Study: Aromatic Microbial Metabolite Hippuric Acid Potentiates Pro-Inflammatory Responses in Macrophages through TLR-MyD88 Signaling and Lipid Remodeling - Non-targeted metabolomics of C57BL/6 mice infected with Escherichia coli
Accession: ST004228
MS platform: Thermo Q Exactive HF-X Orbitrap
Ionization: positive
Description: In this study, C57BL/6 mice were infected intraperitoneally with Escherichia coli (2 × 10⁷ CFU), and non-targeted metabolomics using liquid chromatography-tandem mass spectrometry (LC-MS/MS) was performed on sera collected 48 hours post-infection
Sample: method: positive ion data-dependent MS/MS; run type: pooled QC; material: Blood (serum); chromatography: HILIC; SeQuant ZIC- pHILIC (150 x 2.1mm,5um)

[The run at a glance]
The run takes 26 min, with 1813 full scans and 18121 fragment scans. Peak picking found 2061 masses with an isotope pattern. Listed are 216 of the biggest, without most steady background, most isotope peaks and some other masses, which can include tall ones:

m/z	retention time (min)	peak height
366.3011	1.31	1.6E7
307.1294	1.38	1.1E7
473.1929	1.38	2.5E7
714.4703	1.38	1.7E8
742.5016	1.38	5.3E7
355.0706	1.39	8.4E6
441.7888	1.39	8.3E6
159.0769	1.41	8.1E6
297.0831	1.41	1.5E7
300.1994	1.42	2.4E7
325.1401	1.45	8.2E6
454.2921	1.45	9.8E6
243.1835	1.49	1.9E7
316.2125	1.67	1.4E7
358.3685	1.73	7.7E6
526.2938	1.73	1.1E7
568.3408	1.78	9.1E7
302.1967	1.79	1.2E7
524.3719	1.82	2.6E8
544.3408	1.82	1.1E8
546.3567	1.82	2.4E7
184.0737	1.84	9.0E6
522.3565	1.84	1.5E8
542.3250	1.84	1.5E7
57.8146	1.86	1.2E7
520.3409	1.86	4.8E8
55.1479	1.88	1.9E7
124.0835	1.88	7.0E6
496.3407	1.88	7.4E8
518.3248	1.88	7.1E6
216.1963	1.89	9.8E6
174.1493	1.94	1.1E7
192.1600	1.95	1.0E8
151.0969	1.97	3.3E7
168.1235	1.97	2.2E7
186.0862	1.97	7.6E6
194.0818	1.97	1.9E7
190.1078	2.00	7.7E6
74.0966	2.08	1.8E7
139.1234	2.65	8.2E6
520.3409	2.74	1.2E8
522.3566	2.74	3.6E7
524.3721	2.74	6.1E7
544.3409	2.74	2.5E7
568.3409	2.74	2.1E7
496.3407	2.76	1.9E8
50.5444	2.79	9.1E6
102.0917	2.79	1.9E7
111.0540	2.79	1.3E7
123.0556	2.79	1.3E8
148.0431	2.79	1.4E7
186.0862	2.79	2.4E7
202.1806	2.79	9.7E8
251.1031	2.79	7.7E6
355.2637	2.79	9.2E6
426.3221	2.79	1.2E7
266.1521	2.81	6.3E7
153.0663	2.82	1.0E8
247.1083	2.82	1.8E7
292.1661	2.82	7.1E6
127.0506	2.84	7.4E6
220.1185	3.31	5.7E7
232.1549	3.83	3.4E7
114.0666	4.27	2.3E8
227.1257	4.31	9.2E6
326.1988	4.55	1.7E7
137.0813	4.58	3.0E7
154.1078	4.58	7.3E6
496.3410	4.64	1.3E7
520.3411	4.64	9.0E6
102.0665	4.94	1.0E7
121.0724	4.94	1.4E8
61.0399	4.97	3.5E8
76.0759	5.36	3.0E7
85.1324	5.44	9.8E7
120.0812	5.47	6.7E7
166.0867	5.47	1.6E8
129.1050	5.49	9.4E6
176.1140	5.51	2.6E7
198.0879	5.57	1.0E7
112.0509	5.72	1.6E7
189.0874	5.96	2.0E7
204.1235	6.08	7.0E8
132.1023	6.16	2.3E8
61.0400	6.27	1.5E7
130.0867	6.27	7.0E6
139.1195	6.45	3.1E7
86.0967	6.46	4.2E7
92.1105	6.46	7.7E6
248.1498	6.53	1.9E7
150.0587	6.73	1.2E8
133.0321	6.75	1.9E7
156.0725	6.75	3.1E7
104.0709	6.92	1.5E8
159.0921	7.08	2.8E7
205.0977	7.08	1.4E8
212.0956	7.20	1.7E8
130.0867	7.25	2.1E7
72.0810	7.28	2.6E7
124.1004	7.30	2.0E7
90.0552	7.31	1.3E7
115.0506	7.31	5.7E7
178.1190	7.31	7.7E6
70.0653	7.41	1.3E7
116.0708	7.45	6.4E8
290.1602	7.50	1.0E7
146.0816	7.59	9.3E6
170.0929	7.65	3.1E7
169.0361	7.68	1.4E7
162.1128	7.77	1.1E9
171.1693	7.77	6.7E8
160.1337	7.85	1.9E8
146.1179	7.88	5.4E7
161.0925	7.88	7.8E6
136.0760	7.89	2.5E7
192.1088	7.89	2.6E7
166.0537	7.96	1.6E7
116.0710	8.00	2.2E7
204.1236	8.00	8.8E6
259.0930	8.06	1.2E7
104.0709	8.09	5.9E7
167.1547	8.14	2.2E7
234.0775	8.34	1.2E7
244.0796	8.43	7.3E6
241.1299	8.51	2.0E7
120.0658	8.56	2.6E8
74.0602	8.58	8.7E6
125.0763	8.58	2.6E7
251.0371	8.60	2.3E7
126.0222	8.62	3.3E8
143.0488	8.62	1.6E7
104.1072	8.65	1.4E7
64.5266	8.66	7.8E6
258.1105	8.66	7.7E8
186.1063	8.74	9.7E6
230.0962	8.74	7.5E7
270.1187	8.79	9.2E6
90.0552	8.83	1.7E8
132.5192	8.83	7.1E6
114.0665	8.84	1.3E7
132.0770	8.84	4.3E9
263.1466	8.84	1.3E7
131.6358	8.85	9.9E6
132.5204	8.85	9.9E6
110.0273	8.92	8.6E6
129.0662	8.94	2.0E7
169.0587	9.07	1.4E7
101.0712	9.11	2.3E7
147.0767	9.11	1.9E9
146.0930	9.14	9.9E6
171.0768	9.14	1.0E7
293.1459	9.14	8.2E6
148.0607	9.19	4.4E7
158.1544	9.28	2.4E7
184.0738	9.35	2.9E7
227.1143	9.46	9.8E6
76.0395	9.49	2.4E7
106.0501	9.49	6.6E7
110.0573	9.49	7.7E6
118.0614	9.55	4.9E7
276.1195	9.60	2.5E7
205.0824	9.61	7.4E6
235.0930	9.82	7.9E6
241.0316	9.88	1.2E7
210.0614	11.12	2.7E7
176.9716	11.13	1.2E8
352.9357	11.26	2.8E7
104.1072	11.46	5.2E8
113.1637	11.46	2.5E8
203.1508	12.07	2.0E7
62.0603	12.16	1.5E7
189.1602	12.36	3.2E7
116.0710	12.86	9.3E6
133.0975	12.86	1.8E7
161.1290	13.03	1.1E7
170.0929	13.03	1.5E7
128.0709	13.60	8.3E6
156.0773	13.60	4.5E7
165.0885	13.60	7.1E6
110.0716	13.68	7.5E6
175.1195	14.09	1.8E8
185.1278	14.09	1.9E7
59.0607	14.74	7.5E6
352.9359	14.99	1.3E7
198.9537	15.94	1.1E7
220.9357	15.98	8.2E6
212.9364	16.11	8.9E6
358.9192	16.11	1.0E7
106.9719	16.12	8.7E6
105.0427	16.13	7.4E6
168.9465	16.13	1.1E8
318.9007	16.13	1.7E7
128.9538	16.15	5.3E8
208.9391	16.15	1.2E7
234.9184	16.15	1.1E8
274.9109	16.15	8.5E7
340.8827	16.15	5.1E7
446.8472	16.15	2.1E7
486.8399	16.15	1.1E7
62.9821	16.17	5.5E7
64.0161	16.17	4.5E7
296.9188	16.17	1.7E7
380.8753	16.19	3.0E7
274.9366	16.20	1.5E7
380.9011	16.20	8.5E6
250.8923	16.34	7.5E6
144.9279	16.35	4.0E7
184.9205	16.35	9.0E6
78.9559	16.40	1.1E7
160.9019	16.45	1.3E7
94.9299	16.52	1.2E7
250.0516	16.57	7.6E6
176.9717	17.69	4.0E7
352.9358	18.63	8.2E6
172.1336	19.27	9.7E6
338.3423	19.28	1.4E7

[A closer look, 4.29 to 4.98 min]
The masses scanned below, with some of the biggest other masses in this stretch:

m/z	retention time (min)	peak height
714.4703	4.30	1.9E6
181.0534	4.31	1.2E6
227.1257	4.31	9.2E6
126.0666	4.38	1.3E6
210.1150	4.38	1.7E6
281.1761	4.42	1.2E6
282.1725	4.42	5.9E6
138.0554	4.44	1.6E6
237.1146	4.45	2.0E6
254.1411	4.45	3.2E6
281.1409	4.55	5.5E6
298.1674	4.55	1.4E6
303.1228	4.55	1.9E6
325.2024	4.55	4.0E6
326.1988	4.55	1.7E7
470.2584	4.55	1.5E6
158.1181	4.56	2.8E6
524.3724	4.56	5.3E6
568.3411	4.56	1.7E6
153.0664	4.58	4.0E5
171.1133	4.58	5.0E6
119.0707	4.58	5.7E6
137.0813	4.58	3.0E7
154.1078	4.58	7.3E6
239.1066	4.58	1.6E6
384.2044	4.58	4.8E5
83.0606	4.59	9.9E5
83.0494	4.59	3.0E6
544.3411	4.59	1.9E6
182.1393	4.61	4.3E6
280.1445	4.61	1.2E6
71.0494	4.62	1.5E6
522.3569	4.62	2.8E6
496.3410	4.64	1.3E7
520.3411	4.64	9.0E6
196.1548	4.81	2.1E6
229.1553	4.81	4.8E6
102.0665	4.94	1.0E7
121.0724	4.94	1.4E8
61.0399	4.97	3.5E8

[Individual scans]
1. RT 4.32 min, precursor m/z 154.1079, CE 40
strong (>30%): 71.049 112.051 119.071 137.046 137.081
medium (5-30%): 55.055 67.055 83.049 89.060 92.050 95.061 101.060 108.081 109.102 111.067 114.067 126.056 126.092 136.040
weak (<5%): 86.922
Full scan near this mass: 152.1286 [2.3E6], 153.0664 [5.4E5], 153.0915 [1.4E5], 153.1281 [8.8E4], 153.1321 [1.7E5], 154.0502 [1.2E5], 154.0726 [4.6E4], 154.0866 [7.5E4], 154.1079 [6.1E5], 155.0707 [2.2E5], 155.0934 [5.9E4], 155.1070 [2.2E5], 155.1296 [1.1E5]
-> Likely Pentaerythritol, OCC(CO)(CO)CO (C5H12O4, [M+NH4]+). (p = 0.70). Class: Organooxygen compounds.
Peak assignments: 137.081 = C5H13O4+ (loss of NH3) | 119.071 = C5H11O3+ (loss of H2O + NH3) | 101.060 = C5H9O2+ (loss of 2 H2O + NH3) | 89.060 = C4H9O2+ | 83.049 = C5H7O+ | 71.049 = C4H7O+ | 55.055 = C4H7+
Possible structures for C5H12O4 [M+NH4]+ (probability): Pentaerythritol, OCC(CO)(CO)CO 0.70 | 2-Methylerythritol, CC(O)(CO)C(O)CO 0.03 | none of these 0.27

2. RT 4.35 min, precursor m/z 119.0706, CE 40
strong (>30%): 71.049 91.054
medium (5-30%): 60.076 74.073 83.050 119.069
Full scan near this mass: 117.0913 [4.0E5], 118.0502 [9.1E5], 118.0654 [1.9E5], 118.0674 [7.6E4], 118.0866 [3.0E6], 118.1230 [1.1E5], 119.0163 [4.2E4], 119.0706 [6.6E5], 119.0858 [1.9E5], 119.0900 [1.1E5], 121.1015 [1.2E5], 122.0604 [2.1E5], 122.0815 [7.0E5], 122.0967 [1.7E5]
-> Appears at about the same time as scan 1, and together they fit one molecule, C5H12O4, as [M+NH4]+ there and [M+H-H2O]+ here. That would make the ion C5H11O3+.

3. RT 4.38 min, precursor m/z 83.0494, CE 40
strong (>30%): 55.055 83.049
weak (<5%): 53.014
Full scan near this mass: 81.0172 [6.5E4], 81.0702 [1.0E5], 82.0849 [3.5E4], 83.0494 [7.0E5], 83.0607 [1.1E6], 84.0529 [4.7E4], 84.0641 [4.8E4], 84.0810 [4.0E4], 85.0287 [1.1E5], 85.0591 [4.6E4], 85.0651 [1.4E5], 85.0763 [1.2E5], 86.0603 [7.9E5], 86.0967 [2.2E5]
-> Likely formula C5H8O2 ([M+H-H2O]+, ion C5H7O+). This scan alone may not settle the call. (p = 0.80) The spectrum may be mixed.
Peak assignments: 83.049 = precursor | 55.055 = C4H7+ (loss of CO)
Possible structures for C5H8O2 [M+H-H2O]+ (probability): 3,3-Dimethylacrylic acid, CC(C)=CC(=O)O 0.12 | Tiglic acid, CC=C(C)C(=O)O 0.04 | none of these 0.84

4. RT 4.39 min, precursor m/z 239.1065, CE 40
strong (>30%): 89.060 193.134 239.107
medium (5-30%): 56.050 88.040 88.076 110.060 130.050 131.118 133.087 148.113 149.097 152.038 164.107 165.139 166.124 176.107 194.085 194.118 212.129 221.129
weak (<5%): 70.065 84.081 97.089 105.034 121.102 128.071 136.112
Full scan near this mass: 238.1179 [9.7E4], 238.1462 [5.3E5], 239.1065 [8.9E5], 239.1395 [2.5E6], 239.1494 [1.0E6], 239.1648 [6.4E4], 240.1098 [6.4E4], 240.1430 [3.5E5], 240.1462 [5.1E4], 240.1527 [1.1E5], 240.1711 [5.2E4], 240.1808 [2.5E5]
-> The ion is C8H19N2O4S+. The spectrum may be mixed.

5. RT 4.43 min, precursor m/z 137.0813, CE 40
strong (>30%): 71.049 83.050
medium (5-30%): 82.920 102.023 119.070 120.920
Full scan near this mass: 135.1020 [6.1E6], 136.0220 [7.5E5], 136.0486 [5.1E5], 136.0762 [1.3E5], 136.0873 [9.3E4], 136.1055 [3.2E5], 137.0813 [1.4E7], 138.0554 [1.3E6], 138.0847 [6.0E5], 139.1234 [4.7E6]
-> Elutes with scan 1, and the two masses fit one molecule, C5H12O4, as [M+NH4]+ there and [M+H]+ here. So this ion is probably C5H13O4+.
Peak assignments: 119.070 = C5H11O3+ (loss of H2O) | 83.050 = C5H7O+ (loss of 3 H2O) | 71.049 = C4H7O+

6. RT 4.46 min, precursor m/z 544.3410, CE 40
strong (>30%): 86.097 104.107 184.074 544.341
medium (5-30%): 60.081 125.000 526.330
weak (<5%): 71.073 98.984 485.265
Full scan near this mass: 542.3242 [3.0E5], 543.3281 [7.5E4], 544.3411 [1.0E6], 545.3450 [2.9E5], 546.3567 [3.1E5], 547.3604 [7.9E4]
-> Tentatively the lipid LPC 20:4 (C28H50NO7P, [M+H]+). (p = 0.62).
Peak assignments: 544.341 = precursor | 526.330 = C28H49NO6P+ (loss of H2O) | 184.074 = C5H15NO4P+ | 125.000 = C2H6O4P+ | 104.107 = C5H14NO+ | 86.097 = C5H12N+ | 60.081 = C3H10N+

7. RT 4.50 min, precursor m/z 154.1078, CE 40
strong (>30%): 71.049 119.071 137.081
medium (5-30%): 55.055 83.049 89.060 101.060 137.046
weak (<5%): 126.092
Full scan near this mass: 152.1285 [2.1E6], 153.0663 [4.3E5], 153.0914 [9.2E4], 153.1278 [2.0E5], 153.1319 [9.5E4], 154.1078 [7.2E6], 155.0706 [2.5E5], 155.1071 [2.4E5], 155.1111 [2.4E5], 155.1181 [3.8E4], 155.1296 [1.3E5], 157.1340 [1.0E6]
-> Likely Pentaerythritol, OCC(CO)(CO)CO (C5H12O4, [M+NH4]+). (p = 0.74). Class: Organooxygen compounds.
Peak assignments: 137.081 = C5H13O4+ (loss of NH3) | 119.071 = C5H11O3+ (loss of H2O + NH3) | 101.060 = C5H9O2+ (loss of 2 H2O + NH3) | 89.060 = C4H9O2+ | 83.049 = C5H7O+ | 71.049 = C4H7O+ | 55.055 = C4H7+
Possible structures for C5H12O4 [M+NH4]+ (probability): Pentaerythritol, OCC(CO)(CO)CO 0.74 | 2-Methylerythritol, CC(O)(CO)C(O)CO 0.03 | none of these 0.23

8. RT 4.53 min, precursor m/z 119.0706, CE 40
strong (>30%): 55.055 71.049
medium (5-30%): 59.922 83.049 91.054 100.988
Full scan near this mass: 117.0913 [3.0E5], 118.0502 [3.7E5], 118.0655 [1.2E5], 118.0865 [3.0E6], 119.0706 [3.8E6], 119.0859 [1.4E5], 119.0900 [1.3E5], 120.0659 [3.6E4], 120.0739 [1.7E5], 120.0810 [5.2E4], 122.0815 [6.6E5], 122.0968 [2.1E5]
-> This mass peaks at the same time as that of scan 1, and together they fit one molecule, C5H12O4, as [M+NH4]+ there and [M+H-H2O]+ here. That would make the ion C5H11O3+.
Peak assignments: 83.049 = C5H7O+ (loss of 2 H2O) | 71.049 = C4H7O+ (loss of CH4O2) | 55.055 = C4H7+ (loss of CH2O2 + H2O)

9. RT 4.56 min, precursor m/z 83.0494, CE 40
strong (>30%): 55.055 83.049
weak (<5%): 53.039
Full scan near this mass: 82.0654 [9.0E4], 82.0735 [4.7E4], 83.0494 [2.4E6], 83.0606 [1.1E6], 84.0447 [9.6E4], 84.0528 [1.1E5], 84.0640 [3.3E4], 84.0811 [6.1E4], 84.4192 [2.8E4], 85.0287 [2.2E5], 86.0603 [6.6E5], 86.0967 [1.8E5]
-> Elutes with scan 7, whose fragments include this mass, so it may be a piece broken off in the ion source. Without that clue: The ion is C5H7O+. (p = 1.00).
Peak assignments: 83.049 = precursor | 55.055 = C4H7+ (loss of CO) | 53.039 = C4H5+ (loss of CH2O)

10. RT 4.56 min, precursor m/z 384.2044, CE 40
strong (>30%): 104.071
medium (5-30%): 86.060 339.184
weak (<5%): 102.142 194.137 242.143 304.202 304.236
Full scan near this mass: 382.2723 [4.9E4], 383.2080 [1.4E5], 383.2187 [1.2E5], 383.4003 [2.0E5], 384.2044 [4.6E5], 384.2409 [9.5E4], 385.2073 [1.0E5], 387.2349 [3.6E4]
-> By mass alone: 104.071 C4H10NO2+, 86.060 C4H8NO+. No confident formula. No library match.

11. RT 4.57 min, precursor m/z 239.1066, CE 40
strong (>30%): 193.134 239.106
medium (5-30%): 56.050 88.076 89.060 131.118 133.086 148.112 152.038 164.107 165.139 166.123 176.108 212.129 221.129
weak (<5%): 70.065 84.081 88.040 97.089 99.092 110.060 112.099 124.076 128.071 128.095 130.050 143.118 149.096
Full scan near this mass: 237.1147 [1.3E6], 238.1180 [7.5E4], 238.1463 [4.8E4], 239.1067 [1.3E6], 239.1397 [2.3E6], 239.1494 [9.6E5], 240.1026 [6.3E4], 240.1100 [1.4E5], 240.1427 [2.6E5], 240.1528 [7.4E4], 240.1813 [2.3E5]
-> The ion is C8H19N2O4S+. The spectrum may be mixed.

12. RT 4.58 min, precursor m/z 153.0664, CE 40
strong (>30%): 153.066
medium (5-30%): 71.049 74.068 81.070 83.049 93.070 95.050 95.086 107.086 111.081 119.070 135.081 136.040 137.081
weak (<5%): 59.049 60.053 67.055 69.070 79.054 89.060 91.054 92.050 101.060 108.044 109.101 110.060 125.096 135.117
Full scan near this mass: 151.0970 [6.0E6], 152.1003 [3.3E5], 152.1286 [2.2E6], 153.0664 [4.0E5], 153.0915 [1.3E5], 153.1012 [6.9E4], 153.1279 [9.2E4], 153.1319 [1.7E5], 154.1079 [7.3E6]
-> Ion formula probably C7H9N2O2+. The spectrum may be mixed.

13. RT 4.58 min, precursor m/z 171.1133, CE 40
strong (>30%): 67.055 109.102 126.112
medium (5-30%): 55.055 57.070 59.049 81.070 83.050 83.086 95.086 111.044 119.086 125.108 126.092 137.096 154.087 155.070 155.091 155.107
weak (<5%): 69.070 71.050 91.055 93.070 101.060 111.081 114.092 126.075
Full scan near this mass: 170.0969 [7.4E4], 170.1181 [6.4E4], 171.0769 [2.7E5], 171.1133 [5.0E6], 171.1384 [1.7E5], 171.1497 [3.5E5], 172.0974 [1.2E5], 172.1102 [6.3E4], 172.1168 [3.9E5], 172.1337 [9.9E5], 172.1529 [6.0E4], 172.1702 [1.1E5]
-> The ion is C8H15N2O2+.

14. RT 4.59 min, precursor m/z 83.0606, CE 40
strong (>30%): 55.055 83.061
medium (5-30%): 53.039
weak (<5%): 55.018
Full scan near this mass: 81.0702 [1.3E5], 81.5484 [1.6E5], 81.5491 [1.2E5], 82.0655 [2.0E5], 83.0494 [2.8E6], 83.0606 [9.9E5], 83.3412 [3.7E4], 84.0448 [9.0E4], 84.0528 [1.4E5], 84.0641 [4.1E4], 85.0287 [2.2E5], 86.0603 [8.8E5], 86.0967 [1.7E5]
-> Likely formula C4H6N2 ([M+H]+, ion C4H7N2+). The spectrum may be mixed.

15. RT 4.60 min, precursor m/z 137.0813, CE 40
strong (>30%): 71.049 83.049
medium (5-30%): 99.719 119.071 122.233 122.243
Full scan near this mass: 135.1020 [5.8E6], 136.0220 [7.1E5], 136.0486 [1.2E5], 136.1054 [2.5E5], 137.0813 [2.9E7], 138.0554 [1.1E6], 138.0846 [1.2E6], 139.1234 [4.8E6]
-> This mass peaks at the same time as that of scan 1, and together they fit one molecule, C5H12O4, as [M+NH4]+ there and [M+H]+ here. Likely Pentaerythritol, OCC(CO)(CO)CO (C5H12O4, [M+H]+). (p = 0.72). Class: Organooxygen compounds.
Peak assignments: 119.071 = C5H11O3+ (loss of H2O) | 83.049 = C5H7O+ (loss of 3 H2O) | 71.049 = C4H7O+
Possible structures for C5H12O4 [M+H]+ (probability): Pentaerythritol, OCC(CO)(CO)CO 0.72 | 2-Methylerythritol, CC(O)(CO)C(O)CO 0.04 | none of these 0.24

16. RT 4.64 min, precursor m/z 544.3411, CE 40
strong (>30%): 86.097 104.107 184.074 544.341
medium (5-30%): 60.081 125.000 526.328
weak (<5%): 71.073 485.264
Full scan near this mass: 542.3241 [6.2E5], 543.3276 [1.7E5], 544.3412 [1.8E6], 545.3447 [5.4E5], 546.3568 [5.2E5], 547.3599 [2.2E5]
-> Tentatively the lipid LPC 20:4 (C28H50NO7P, [M+H]+). (p = 0.62).
Peak assignments: 544.341 = precursor | 184.074 = C5H15NO4P+ | 125.000 = C2H6O4P+ | 104.107 = C5H14NO+ | 86.097 = C5H12N+ | 60.081 = C3H10N+

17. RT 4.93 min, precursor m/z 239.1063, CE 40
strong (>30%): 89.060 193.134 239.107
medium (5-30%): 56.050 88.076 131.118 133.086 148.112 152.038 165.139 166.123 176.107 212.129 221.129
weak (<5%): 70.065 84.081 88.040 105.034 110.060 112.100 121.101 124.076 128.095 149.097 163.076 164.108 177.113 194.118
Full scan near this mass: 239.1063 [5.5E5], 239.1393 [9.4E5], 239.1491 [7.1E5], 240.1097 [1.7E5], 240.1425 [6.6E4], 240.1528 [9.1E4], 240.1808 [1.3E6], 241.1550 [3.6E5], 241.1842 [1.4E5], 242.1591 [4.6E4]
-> By mass alone: 164.108 C10H14NO+, 149.097 C10H13O+, 148.112 C10H14N+, 133.086 C6H13O3+, 131.118 C6H15N2O+, 121.101 C9H13+, 89.060 C4H9O2+, 88.076 C4H10NO+, 84.081 C5H10N+, 70.065 C4H8N+, 56.050 C3H6N+. No confident formula. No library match. The spectrum may be mixed.

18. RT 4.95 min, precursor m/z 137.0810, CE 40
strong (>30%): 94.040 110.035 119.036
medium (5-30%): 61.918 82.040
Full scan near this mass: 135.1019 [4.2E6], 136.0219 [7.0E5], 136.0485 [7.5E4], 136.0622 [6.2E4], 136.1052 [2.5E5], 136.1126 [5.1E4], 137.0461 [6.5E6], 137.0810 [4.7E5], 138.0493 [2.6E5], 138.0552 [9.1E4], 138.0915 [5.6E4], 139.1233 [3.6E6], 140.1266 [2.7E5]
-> This mass peaks at the same time as that of scan 1, and together they fit one molecule, C5H12O4, as [M+NH4]+ there and [M+H]+ here. So this ion is probably C5H13O4+.

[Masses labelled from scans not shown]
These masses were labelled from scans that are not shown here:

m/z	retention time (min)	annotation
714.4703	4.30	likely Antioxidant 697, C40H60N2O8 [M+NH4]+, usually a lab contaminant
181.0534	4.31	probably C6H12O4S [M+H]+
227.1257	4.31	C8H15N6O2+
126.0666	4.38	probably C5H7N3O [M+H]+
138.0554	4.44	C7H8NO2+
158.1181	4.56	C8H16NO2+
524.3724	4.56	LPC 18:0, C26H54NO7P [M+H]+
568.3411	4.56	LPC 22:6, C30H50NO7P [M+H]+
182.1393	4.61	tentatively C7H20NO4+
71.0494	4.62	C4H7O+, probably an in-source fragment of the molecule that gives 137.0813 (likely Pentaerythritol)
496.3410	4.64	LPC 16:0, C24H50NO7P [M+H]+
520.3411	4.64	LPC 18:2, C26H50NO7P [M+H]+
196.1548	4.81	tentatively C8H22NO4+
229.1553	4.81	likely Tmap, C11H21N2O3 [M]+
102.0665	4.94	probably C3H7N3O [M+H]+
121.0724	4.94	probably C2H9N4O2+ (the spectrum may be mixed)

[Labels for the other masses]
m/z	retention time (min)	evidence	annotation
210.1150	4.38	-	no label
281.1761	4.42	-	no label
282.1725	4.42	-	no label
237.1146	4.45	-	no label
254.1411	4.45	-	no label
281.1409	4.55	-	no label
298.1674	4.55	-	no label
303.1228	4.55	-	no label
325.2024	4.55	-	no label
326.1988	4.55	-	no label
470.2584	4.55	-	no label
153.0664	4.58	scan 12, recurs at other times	tentatively C7H9N2O2+ (the spectrum may be mixed) (perhaps background, or a peak's tail)
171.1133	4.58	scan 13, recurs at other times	probably C8H15N2O2+ (perhaps background, or a peak's tail)
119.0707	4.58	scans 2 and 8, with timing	probably [M+H-H2O]+ of the molecule that gives 137.0813 (likely Pentaerythritol)
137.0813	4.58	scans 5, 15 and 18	likely Pentaerythritol, C5H12O4 [M+H]+
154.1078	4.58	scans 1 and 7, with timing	probably [M+NH4]+ of the molecule that gives 137.0813 (likely Pentaerythritol)
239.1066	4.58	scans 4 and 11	probably C8H19N2O4S+ (the spectrum may be mixed)
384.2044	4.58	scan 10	no label
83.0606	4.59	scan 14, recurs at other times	probably C4H6N2 [M+H]+ (the spectrum may be mixed) (perhaps background, or a peak's tail)
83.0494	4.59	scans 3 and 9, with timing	C5H7O+, probably an in-source fragment of the molecule that gives 137.0813 (likely Pentaerythritol)
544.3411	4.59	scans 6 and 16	tentatively LPC 20:4, C28H50NO7P [M+H]+
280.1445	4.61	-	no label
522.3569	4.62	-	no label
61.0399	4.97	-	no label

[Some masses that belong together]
- At 4.58 min, 5 masses probably come from one molecule, likely Pentaerythritol (C5H12O4): 137.0813 [M+H]+, 154.1078 [M+NH4]+, 119.0707 [M+H-H2O]+, 71.0494 fragment and 83.0494 fragment.